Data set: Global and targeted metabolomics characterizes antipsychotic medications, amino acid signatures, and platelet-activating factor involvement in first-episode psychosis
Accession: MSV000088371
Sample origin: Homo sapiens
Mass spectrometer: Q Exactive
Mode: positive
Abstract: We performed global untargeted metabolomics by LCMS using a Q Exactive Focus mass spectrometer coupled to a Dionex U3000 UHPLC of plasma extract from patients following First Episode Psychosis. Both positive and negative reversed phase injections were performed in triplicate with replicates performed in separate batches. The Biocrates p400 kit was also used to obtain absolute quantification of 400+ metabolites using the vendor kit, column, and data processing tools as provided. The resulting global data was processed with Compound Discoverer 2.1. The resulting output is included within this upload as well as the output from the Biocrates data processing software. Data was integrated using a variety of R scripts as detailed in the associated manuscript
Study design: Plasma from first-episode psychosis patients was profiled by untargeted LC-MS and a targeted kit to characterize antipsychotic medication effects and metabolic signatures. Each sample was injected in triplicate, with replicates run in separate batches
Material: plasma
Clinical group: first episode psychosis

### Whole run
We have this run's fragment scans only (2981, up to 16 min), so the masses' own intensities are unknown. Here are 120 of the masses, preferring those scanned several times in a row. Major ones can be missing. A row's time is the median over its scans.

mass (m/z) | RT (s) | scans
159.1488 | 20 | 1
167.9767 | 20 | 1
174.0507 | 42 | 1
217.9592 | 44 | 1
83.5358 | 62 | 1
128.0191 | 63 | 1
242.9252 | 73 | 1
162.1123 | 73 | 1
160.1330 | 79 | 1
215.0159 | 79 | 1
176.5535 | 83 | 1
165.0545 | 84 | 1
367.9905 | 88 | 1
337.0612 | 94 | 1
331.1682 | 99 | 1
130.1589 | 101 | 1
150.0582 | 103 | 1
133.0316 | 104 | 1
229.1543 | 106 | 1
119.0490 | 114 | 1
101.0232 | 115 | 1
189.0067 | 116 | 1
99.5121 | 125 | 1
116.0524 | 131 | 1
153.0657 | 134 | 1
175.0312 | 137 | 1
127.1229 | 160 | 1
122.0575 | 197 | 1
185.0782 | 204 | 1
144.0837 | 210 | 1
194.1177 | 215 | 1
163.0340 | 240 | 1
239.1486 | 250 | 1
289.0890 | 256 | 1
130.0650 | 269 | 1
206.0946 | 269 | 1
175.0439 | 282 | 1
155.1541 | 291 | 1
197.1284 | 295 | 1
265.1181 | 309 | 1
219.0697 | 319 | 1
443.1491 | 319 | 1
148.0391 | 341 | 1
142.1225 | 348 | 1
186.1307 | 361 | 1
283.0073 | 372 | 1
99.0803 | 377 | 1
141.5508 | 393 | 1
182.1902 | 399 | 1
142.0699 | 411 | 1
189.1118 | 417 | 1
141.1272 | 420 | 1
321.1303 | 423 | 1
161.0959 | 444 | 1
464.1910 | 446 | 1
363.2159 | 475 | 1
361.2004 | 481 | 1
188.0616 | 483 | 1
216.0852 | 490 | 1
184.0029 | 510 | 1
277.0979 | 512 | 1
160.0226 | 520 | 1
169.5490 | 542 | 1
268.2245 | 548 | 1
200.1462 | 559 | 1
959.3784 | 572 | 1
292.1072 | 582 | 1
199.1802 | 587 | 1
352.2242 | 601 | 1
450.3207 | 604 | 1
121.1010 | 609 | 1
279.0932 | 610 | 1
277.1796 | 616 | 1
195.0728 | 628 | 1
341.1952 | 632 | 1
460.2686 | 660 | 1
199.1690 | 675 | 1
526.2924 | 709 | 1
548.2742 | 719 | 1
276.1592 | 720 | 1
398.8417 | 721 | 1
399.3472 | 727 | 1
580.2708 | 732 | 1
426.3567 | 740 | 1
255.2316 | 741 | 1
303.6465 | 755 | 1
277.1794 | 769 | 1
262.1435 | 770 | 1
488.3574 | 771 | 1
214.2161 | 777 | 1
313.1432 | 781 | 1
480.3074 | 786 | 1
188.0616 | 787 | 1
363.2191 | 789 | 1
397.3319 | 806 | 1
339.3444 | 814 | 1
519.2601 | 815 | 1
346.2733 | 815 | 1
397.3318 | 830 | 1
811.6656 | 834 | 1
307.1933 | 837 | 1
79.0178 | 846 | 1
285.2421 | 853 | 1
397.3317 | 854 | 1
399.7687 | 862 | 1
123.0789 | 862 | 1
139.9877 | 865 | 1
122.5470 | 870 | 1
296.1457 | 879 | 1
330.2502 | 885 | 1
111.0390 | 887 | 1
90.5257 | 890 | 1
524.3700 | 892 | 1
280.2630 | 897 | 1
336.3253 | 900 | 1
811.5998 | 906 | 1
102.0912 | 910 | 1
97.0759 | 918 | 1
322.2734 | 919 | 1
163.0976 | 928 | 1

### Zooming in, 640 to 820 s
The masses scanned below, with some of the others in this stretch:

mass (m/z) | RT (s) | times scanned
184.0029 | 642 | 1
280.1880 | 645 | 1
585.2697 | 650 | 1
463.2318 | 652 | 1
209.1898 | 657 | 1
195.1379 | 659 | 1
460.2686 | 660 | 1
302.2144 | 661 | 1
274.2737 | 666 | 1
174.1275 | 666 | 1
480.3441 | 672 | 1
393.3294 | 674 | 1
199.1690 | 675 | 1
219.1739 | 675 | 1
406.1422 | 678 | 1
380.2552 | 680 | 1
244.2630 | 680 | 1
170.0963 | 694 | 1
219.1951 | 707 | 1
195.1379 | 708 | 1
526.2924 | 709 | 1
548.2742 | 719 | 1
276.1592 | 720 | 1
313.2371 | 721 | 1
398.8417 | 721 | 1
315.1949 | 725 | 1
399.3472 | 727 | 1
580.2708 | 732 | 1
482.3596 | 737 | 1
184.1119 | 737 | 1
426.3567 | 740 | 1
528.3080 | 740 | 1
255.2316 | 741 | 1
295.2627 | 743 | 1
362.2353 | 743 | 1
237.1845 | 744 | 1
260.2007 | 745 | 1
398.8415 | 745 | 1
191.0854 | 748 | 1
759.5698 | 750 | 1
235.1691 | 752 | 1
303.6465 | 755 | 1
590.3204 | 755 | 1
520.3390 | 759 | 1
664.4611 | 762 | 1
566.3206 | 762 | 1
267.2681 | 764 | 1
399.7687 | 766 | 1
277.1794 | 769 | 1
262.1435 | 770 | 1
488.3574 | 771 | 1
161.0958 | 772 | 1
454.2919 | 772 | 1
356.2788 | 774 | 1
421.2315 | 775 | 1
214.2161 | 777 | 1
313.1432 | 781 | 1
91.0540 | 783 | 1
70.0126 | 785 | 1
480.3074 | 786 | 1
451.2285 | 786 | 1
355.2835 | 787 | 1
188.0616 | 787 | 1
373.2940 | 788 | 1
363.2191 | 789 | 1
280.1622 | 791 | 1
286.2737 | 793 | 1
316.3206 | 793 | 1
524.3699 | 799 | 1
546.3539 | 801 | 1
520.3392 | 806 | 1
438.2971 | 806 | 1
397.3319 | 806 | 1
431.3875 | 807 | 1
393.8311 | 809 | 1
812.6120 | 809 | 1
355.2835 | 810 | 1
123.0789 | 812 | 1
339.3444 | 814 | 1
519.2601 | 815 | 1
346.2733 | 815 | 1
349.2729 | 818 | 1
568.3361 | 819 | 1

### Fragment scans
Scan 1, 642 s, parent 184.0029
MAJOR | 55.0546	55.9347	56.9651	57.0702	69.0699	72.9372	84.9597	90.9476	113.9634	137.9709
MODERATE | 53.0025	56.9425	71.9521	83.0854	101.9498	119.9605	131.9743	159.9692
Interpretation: Likely inorganic or metal-containing ion. Estimated probability 0.80.

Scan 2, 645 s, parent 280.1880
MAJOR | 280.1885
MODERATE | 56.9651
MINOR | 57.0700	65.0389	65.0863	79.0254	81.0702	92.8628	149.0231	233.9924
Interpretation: The ion is C14H27NNaO3+. Another ion of the same compound would help confirm this.

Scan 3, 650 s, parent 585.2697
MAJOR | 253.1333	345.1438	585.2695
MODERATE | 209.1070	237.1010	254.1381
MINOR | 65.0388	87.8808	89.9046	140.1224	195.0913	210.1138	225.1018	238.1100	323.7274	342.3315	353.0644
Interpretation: Likely formula C33H36N4O6 ([M+H]+, ion C33H37N4O6+). Estimated probability 0.88. Likely class: Tetrapyrroles and derivatives.
Structure candidates for C33H36N4O6 [M+H]+, most likely first:
  C=CC1=C(C)C(=Cc2[nH]c(Cc3[nH]c(C=C4NC(=O)C(C)=C4CCC(=O)O)c(CCC(=O)O)c3C)c(C)c2C=C)NC1=O 14%
  C=CC1=C(C)C(=O)NC1=Cc1[nH]c(Cc2[nH]c(C=C3NC(=O)C(C)=C3CCC(=O)O)c(CCC(=O)O)c2C)c(C=C)c1C 7%
  C=C=c1c(C)c(O)[nH]c1=Cc1[nH]c(Cc2[nH]c(C=c3[nH]c(O)c(C)c3=CCC(=O)O)c(CCC(=O)O)c2C)c(C)c1C=C 4%
  none of these 75%
Assigned peaks:
  585.2695 = precursor
  345.1438 = C18H21N2O5+
  253.1333 = C16H17N2O+
  237.1010 = C15H13N2O+
  225.1018 = C14H13N2O+
  209.1070 = C14H13N2+
  195.0913 = C13H11N2+

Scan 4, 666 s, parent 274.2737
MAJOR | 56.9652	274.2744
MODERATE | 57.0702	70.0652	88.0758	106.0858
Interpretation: Likely formula C16H35NO2 ([M+H]+, ion C16H36NO2+). Estimated probability 0.97.
Structure candidates, most likely first:
  Lauryldiethanolamine, CCCCCCCCCCCCN(CCO)CCO as [M+H]+ 44%
  Palmitic acid, CCCCCCCCCCCCCCCC(=O)O as [M+NH4]+ 14%
  none of these 42%
Assigned peaks:
  274.2744 = precursor
  106.0858 = C4H12NO2+
  88.0758 = C4H10NO+
  70.0652 = C4H8N+
  57.0702 = C4H9+

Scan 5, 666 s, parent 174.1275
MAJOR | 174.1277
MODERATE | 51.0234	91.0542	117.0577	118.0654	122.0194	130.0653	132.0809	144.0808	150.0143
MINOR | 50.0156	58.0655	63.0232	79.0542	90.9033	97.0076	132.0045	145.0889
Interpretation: [M+H]+ of C12H15N, probably 2,2,4-Trimethyl-1,2-dihydroquinoline, CC1=CC(C)(C)Nc2ccccc21. Estimated probability 0.82. Likely class: Quinolines and derivatives.
Structure candidates for C12H15N [M+H]+, most likely first:
  2,2,4-Trimethyl-1,2-dihydroquinoline, CC1=CC(C)(C)Nc2ccccc21 82%
  none of these 18%
Assigned peaks:
  174.1277 = precursor
  145.0889 = C10H11N+•
  144.0808 = C10H10N+ loss of C2H6
  132.0809 = C9H10N+ loss of C3H6
  130.0653 = C9H8N+ loss of C3H8
  118.0654 = C8H8N+ loss of C4H8
  117.0577 = C8H7N+•
  91.0542 = C7H7+ loss of C5H9N
  79.0542 = C6H7+ loss of C6H9N
  63.0232 = C5H3+
  58.0655 = C3H8N+
  51.0234 = C4H3+
  50.0156 = C4H2+•

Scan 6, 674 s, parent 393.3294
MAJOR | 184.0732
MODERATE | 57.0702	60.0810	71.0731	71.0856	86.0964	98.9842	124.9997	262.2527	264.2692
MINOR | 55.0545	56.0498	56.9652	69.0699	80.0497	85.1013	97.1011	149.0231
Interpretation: By mass alone: 86.0964 C5H12N+, 71.0856 C5H11+, 60.0810 C3H10N+, 57.0702 C4H9+, 56.0498 C3H6N+, 55.0545 C4H7+.

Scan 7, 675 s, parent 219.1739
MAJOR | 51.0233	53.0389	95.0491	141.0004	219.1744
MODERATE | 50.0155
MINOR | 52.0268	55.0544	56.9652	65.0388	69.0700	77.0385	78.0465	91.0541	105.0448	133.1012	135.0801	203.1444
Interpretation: Likely formula C15H22O ([M+H]+, ion C15H23O+). Estimated probability 0.81.
Assigned peaks:
  219.1744 = precursor
  135.0801 = C9H11O+ loss of C6H12
  133.1012 = C10H13+ loss of C5H10O
  95.0491 = C6H7O+
  91.0541 = C7H7+
  77.0385 = C6H5+
  69.0700 = C5H9+
  65.0388 = C5H5+
  55.0544 = C4H7+
  53.0389 = C4H5+
  51.0233 = C4H3+
  50.0155 = C4H2+•

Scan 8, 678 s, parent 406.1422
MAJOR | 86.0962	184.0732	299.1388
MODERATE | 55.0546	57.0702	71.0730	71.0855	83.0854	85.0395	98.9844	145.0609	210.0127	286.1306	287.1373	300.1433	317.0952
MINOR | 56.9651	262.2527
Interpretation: By mass alone: 145.0609 C5H9N2O3+, 86.0962 C5H12N+, 85.0395 C3H5N2O+, 83.0854 C6H11+, 71.0855 C5H11+, 57.0702 C4H9+, 55.0546 C4H7+.

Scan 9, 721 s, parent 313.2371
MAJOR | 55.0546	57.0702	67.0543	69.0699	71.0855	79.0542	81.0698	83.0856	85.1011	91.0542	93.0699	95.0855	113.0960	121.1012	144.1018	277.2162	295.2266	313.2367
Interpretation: The ion is C18H33O4+. Estimated probability 1.00.
Assigned peaks:
  313.2367 = precursor
  295.2266 = C18H31O3+ loss of H2O
  277.2162 = C18H29O2+ loss of 2 H2O
  121.1012 = C9H13+
  113.0960 = C7H13O+
  95.0855 = C7H11+
  93.0699 = C7H9+
  91.0542 = C7H7+
  85.1011 = C6H13+
  83.0856 = C6H11+
  81.0698 = C6H9+
  79.0542 = C6H7+
  71.0855 = C5H11+
  69.0699 = C5H9+
  67.0543 = C5H7+
  57.0702 = C4H9+
  55.0546 = C4H7+

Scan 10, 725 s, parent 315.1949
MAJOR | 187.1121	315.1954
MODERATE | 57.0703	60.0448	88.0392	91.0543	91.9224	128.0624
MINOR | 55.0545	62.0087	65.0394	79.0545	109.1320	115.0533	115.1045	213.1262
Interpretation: Ion formula probably C20H27O3+. Estimated probability 0.89.
Structure candidates for C20H26O3 [M+H]+, most likely first:
  CC(C)c1ccc2c(c1)C(=O)CC1C(C)(C(=O)O)CCCC21C 10%
  none of these 90%
Assigned peaks:
  315.1954 = precursor
  187.1121 = C13H15O+
  128.0624 = C10H8+•
  115.0533 = C9H7+
  91.0543 = C7H7+
  79.0545 = C6H7+
  65.0394 = C5H5+
  57.0703 = C4H9+
  55.0545 = C4H7+

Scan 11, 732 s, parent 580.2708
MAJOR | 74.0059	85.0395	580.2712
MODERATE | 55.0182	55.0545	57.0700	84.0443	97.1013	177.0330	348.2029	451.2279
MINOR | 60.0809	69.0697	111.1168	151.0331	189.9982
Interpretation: Likely formula C25H45N3O8S2 ([M+H]+, ion C25H46N3O8S2+). Estimated probability 0.93. Likely class: Carboxylic acids and derivatives.
Structure candidates for C25H45N3O8S2 [M+H]+, most likely first:
  CCCCCCCCCCCCOC(=O)CCSSCC(NC(=O)CCC(N)C(=O)O)C(=O)NCC(=O)O (in silico) 18%
  CCCCCCCCCCCCC(CC(=O)O)SSCC(NC(=O)CCC(N)C(=O)O)C(=O)NCC(=O)O (in silico) 3%
  none of these 79%
Assigned peaks:
  580.2712 = precursor
  451.2279 = C20H39N2O5S2+
  151.0331 = C7H7N2S+
  111.1168 = C8H15+
  97.1013 = C7H13+
  85.0395 = C3H5N2O+
  84.0443 = C4H6NO+
  74.0059 = C2H4NS+
  69.0697 = C5H9+
  60.0809 = C3H10N+
  57.0700 = C4H9+
  55.0545 = C4H7+
  55.0182 = C3H3O+

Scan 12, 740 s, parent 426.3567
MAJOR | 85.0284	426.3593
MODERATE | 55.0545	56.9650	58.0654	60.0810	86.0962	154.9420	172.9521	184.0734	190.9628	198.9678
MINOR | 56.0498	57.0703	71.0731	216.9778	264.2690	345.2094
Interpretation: The ion is C25H48NO4+. Estimated probability 1.00. Likely class: Fatty Acyls.
Assigned peaks:
  426.3593 = precursor
  86.0962 = C5H12N+
  85.0284 = C4H5O2+
  60.0810 = C3H10N+
  58.0654 = C3H8N+
  55.0545 = C4H7+

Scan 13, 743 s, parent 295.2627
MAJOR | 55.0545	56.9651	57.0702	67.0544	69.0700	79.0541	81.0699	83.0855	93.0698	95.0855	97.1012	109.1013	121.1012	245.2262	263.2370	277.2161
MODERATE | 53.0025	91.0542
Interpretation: Level 4: C19H35O2+.
Assigned peaks:
  263.2370 = C18H31O+ loss of CH4O
  245.2262 = C18H29+
  121.1012 = C9H13+
  109.1013 = C8H13+
  97.1012 = C7H13+
  95.0855 = C7H11+
  93.0698 = C7H9+
  91.0542 = C7H7+
  83.0855 = C6H11+
  81.0699 = C6H9+
  79.0541 = C6H7+
  69.0700 = C5H9+
  67.0544 = C5H7+
  57.0702 = C4H9+
  55.0545 = C4H7+
  53.0025 = C3HO+

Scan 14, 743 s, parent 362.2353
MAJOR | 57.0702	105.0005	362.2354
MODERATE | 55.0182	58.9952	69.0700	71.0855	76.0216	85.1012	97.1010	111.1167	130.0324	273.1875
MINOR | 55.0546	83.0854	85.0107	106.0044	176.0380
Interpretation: The ion is C18H36NO4S+. Estimated probability 0.99. Likely class: Carboxylic acids and derivatives.
Assigned peaks:
  362.2354 = precursor
  273.1875 = C15H29O2S+ loss of C3H7NO2
  130.0324 = C5H8NOS+
  111.1167 = C8H15+
  105.0005 = C3H5O2S+
  97.1010 = C7H13+
  85.1012 = C6H13+
  76.0216 = C2H6NS+
  71.0855 = C5H11+
  69.0700 = C5H9+
  58.9952 = C2H3S+
  57.0702 = C4H9+
  55.0546 = C4H7+
  55.0182 = C3H3O+

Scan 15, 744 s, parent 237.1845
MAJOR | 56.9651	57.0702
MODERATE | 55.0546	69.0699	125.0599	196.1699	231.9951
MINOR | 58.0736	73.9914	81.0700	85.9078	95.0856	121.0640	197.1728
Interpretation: Likely formula C15H24O2 ([M+H]+, ion C15H25O2+). Estimated probability 0.97.
Structure candidates for C15H24O2 [M+H]+, most likely first:
  2,6-di-tert-butyl-4-methoxyphenol, COc1cc(C(C)(C)C)c(O)c(C(C)(C)C)c1 25%
  2,5-Di-tert-butyl-4-methoxyphenol, COc1cc(C(C)(C)C)c(O)cc1C(C)(C)C 10%
  3,5-Di-tert-butyl-4-hydroxybenzyl alcohol, CC(C)(C)c1cc(CO)cc(C(C)(C)C)c1O 5%
  none of these 60%
Assigned peaks:
  125.0599 = C7H9O2+
  69.0699 = C5H9+
  57.0702 = C4H9+
  55.0546 = C4H7+

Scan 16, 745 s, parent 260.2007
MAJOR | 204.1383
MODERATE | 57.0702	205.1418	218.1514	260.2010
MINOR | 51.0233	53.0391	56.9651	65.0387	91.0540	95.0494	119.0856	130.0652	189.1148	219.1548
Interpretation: Likely formula C17H25NO ([M+H]+, ion C17H26NO+). Estimated probability 0.79.
Assigned peaks:
  260.2010 = precursor
  204.1383 = C13H18NO+ loss of C4H8
  95.0494 = C6H7O+
  57.0702 = C4H9+

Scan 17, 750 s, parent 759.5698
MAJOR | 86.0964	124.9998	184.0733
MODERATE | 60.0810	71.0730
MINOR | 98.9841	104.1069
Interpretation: Likely the lipid PC 34:2 (C42H80NO8P, [M+H]+). The selected precursor is its M+1 isotope peak. Estimated probability 0.78.

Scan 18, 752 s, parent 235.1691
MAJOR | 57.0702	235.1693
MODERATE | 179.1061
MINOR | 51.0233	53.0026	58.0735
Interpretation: The ion is C15H23O2+. Estimated probability 1.00.
Assigned peaks:
  235.1693 = precursor
  179.1061 = C11H15O2+ loss of C4H8
  57.0702 = C4H9+

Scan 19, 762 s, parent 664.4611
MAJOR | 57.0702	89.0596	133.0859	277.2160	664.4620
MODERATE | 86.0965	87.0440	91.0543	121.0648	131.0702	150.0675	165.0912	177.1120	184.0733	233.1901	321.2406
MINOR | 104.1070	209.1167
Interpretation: The ion is C34H66NO11+. Estimated probability 1.00.
Assigned peaks:
  664.4620 = precursor
  277.2160 = C18H29O2+
  233.1901 = C16H25O+
  209.1167 = C12H17O3+
  177.1120 = C8H17O4+
  165.0912 = C10H13O2+
  133.0859 = C6H13O3+
  131.0702 = C6H11O3+
  121.0648 = C8H9O+
  91.0543 = C7H7+
  89.0596 = C4H9O2+
  87.0440 = C4H7O2+
  57.0702 = C4H9+

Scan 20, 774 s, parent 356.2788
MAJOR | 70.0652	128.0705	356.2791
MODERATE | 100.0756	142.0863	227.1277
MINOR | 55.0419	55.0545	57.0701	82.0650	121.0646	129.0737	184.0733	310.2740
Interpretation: The ion is C20H38NO4+. Estimated probability 0.99. Likely class: Carboxylic acids and derivatives.
Assigned peaks:
  356.2791 = precursor
  310.2740 = C19H36NO2+ loss of CH2O2
  227.1277 = C12H19O4+
  142.0863 = C7H12NO2+
  128.0705 = C6H10NO2+
  100.0756 = C5H10NO+
  82.0650 = C5H8N+
  70.0652 = C4H8N+
  57.0701 = C4H9+

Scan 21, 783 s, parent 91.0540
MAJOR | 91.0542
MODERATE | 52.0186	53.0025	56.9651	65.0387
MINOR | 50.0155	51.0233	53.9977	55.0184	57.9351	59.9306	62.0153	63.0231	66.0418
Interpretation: Ion formula probably C7H7+. The call may need more than this one scan.

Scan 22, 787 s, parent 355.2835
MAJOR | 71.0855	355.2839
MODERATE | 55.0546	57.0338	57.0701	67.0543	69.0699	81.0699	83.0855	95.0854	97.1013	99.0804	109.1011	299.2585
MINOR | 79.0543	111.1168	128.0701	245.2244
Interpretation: The ion is C21H39O4+. Estimated probability 0.98.
Assigned peaks:
  355.2839 = precursor
  299.2585 = C18H35O3+ loss of C3H4O
  111.1168 = C8H15+
  109.1011 = C8H13+
  99.0804 = C6H11O+
  97.1013 = C7H13+
  95.0854 = C7H11+
  83.0855 = C6H11+
  81.0699 = C6H9+
  79.0543 = C6H7+
  71.0855 = C5H11+
  69.0699 = C5H9+
  67.0543 = C5H7+
  57.0701 = C4H9+
  57.0338 = C3H5O+
  55.0546 = C4H7+

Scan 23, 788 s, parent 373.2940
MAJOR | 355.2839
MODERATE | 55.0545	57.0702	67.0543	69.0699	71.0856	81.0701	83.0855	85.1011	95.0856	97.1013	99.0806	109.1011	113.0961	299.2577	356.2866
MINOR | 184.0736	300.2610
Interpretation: A weak lead: MG 18:1;O, C21H40O5, [M+H]+. Estimated probability 0.91.
Assigned peaks:
  355.2839 = C21H39O4+ loss of H2O
  299.2577 = C18H35O3+ loss of C3H6O2
  113.0961 = C7H13O+
  109.1011 = C8H13+
  99.0806 = C6H11O+
  97.1013 = C7H13+
  95.0856 = C7H11+
  85.1011 = C6H13+
  83.0855 = C6H11+
  81.0701 = C6H9+
  71.0856 = C5H11+
  69.0699 = C5H9+
  67.0543 = C5H7+
  57.0702 = C4H9+
  55.0545 = C4H7+

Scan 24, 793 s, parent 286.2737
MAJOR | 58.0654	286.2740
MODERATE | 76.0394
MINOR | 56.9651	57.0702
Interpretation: Likely formula C17H35NO2 ([M+H]+, ion C17H36NO2+). Estimated probability 0.96.
Structure candidates for C17H35NO2 [M+H]+, most likely first:
  dodecyl 3-(dimethylamino)propanoate, CCCCCCCCCCCCOC(=O)CCN(C)C 10%
  none of these 90%
Assigned peaks:
  286.2740 = precursor
  76.0394 = C2H6NO2+
  58.0654 = C3H8N+
  57.0702 = C4H9+

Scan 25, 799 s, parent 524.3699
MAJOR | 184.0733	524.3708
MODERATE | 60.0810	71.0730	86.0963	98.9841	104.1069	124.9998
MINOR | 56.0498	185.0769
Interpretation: LPC 18:0, C26H54NO7P, [M+H]+; lysophosphatidylcholine by its class-specific fragments.
Assigned peaks:
  524.3708 = precursor
  184.0733 = C5H15NO4P+
  124.9998 = C2H6O4P+
  104.1069 = C5H14NO+
  98.9841 = H4O4P+
  86.0963 = C5H12N+
  60.0810 = C3H10N+
  56.0498 = C3H6N+

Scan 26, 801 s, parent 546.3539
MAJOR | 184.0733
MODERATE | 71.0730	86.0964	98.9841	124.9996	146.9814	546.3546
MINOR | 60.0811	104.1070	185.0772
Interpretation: Comes out with scan 25, and the two masses fit one molecule, C26H54NO7P, as [M+H]+ there and [M+Na]+ here. So this ion is probably C26H54NNaO7P+.
Assigned peaks:
  546.3546 = precursor
  146.9814 = C2H5NaO4P+
  104.1070 = C5H14NO+
  86.0964 = C5H12N+
  60.0811 = C3H10N+

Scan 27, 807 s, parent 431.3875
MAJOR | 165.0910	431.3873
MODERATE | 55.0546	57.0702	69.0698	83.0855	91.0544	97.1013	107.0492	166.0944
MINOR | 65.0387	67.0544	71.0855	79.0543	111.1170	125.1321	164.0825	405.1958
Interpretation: [M+H]+ of C29H50O2. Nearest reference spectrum alpha-Tocopherol, Cc1c(C)c2c(c(C)c1O)CCC(C)(CCCC(C)CCCC(C)CCCC(C)C)O2; the fit is partial, so an isomer is as likely. Chain isomers are possible. (Prenol lipids).
Assigned peaks:
  431.3873 = precursor
  165.0910 = C10H13O2+
  111.1170 = C8H15+
  97.1013 = C7H13+
  83.0855 = C6H11+
  71.0855 = C5H11+
  57.0702 = C4H9+

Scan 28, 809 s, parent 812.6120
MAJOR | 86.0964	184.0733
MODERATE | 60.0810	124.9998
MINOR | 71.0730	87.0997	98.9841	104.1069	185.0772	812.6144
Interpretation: phosphatidylcholine; PC 38:3; C46H86NO8P; [M+H]+.
Assigned peaks:
  812.6144 = precursor
  184.0733 = C5H15NO4P+
  124.9998 = C2H6O4P+
  86.0964 = C5H12N+
  60.0810 = C3H10N+

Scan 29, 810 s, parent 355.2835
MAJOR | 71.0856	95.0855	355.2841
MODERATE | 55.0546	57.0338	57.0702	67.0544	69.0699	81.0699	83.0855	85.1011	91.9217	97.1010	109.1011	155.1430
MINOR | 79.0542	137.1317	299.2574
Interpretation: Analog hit: MG 14:0 | [M+H-H2O]+ | delta +70.0419 | +C4H6O. That gives C21H39O4+. Treat the relationship as a lead only.
Assigned peaks:
  355.2841 = precursor
  299.2574 = C18H35O3+ loss of C3H4O
  155.1430 = C10H19O+
  137.1317 = C10H17+
  109.1011 = C8H13+
  97.1010 = C7H13+
  95.0855 = C7H11+
  85.1011 = C6H13+
  83.0855 = C6H11+
  81.0699 = C6H9+
  79.0542 = C6H7+
  71.0856 = C5H11+
  69.0699 = C5H9+
  67.0544 = C5H7+
  57.0702 = C4H9+
  57.0338 = C3H5O+
  55.0546 = C4H7+

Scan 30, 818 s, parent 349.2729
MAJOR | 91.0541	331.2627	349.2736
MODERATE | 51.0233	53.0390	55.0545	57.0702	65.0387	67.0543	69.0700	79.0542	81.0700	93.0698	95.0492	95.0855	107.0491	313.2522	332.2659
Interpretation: The ion is C22H37O3+. Estimated probability 1.00.
Assigned peaks:
  349.2736 = precursor
  331.2627 = C22H35O2+ loss of H2O
  313.2522 = C22H33O+ loss of 2 H2O
  107.0491 = C7H7O+
  95.0855 = C7H11+
  95.0492 = C6H7O+
  93.0698 = C7H9+
  91.0541 = C7H7+
  81.0700 = C6H9+
  79.0542 = C6H7+
  69.0700 = C5H9+
  67.0543 = C5H7+
  65.0387 = C5H5+
  57.0702 = C4H9+
  55.0545 = C4H7+
  53.0390 = C4H5+
  51.0233 = C4H3+

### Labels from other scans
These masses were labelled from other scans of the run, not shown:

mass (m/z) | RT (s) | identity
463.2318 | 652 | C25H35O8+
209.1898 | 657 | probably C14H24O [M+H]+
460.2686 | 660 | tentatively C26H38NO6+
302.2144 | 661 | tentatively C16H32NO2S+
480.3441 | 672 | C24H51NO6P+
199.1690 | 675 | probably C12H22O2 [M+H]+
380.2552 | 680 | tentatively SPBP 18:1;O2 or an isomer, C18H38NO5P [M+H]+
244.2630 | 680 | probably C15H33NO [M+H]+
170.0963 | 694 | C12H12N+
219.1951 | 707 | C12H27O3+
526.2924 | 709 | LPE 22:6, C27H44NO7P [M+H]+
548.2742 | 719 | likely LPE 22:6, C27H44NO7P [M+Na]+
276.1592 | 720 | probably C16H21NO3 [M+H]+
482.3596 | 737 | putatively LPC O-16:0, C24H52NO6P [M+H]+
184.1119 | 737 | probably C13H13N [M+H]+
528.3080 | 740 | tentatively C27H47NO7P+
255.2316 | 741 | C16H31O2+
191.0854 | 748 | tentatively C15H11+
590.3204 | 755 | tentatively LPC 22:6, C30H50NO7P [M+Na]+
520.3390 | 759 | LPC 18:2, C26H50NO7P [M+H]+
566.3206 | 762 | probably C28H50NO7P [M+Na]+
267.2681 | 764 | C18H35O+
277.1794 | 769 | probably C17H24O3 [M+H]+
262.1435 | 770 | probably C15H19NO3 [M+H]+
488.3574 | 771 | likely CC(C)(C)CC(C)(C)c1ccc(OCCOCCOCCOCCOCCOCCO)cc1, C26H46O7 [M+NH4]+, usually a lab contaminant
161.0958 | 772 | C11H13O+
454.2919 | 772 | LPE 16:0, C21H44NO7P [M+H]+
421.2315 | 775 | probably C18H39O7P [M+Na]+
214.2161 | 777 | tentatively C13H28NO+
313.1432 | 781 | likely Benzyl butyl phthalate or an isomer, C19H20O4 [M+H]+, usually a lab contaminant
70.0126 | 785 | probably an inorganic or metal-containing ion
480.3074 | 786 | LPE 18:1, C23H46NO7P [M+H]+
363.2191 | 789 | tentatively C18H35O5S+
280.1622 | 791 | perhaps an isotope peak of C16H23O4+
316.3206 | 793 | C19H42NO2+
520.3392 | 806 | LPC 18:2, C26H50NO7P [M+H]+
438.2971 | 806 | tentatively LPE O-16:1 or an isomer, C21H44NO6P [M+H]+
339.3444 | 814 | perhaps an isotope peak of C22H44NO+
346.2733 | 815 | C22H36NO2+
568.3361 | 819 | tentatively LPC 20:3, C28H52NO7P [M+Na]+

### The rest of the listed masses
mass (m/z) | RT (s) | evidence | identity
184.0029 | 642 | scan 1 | probably an inorganic or metal-containing ion
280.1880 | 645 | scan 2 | probably C14H27NNaO3+
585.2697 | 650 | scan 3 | probably C33H36N4O6 [M+H]+
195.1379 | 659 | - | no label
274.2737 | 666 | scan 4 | probably C16H35NO2 [M+H]+
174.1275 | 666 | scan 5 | likely 2,2,4-Trimethyl-1,2-dihydroquinoline, C12H15N [M+H]+, usually a lab contaminant
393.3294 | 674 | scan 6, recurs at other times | no label (perhaps background, or a peak's tail)
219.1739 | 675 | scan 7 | probably C15H22O [M+H]+
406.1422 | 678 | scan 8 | no label
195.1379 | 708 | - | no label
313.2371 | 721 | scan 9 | C18H33O4+
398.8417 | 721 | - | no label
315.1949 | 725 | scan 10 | tentatively C20H27O3+
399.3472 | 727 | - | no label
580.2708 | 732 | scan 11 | probably C25H45N3O8S2 [M+H]+
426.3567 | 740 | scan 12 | C25H48NO4+
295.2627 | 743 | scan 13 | C19H35O2+
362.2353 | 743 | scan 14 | C18H36NO4S+
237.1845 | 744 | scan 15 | probably C15H24O2 [M+H]+
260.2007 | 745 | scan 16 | probably C17H25NO [M+H]+
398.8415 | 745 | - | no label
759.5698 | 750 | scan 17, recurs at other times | perhaps an isotope peak of C42H81NO8P+ (perhaps background, or a peak's tail)
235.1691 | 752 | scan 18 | C15H23O2+
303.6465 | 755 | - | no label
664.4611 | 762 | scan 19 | C34H66NO11+, in a PEG-type series, so probably a contaminant
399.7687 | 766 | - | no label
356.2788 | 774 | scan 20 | C20H38NO4+
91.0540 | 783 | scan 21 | tentatively C7H7+
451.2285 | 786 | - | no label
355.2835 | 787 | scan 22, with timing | probably [M+H-H2O]+ of the molecule that gives 373.2940 (tentatively MG 18:1;O)
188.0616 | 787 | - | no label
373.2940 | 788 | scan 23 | tentatively MG 18:1;O, C21H40O5 [M+H]+
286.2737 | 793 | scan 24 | probably C17H35NO2 [M+H]+
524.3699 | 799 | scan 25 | LPC 18:0, C26H54NO7P [M+H]+
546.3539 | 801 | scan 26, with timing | probably [M+Na]+ of the molecule that gives 524.3699 (LPC 18:0)
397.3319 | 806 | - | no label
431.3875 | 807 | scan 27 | tentatively alpha-Tocopherol or an isomer, C29H50O2 [M+H]+
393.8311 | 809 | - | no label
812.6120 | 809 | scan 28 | PC 38:3, C46H86NO8P [M+H]+
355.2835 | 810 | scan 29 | C21H39O4+
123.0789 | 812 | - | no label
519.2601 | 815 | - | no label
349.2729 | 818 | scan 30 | C22H37O3+

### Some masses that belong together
- At 788 s, 2 masses probably come from one molecule, tentatively MG 18:1;O (C21H40O5): 373.2940 [M+H]+ and 355.2835 [M+H-H2O]+.
- At 799 s, 2 masses probably come from one molecule, LPC 18:0 (C26H54NO7P): 524.3699 [M+H]+ and 546.3539 [M+Na]+.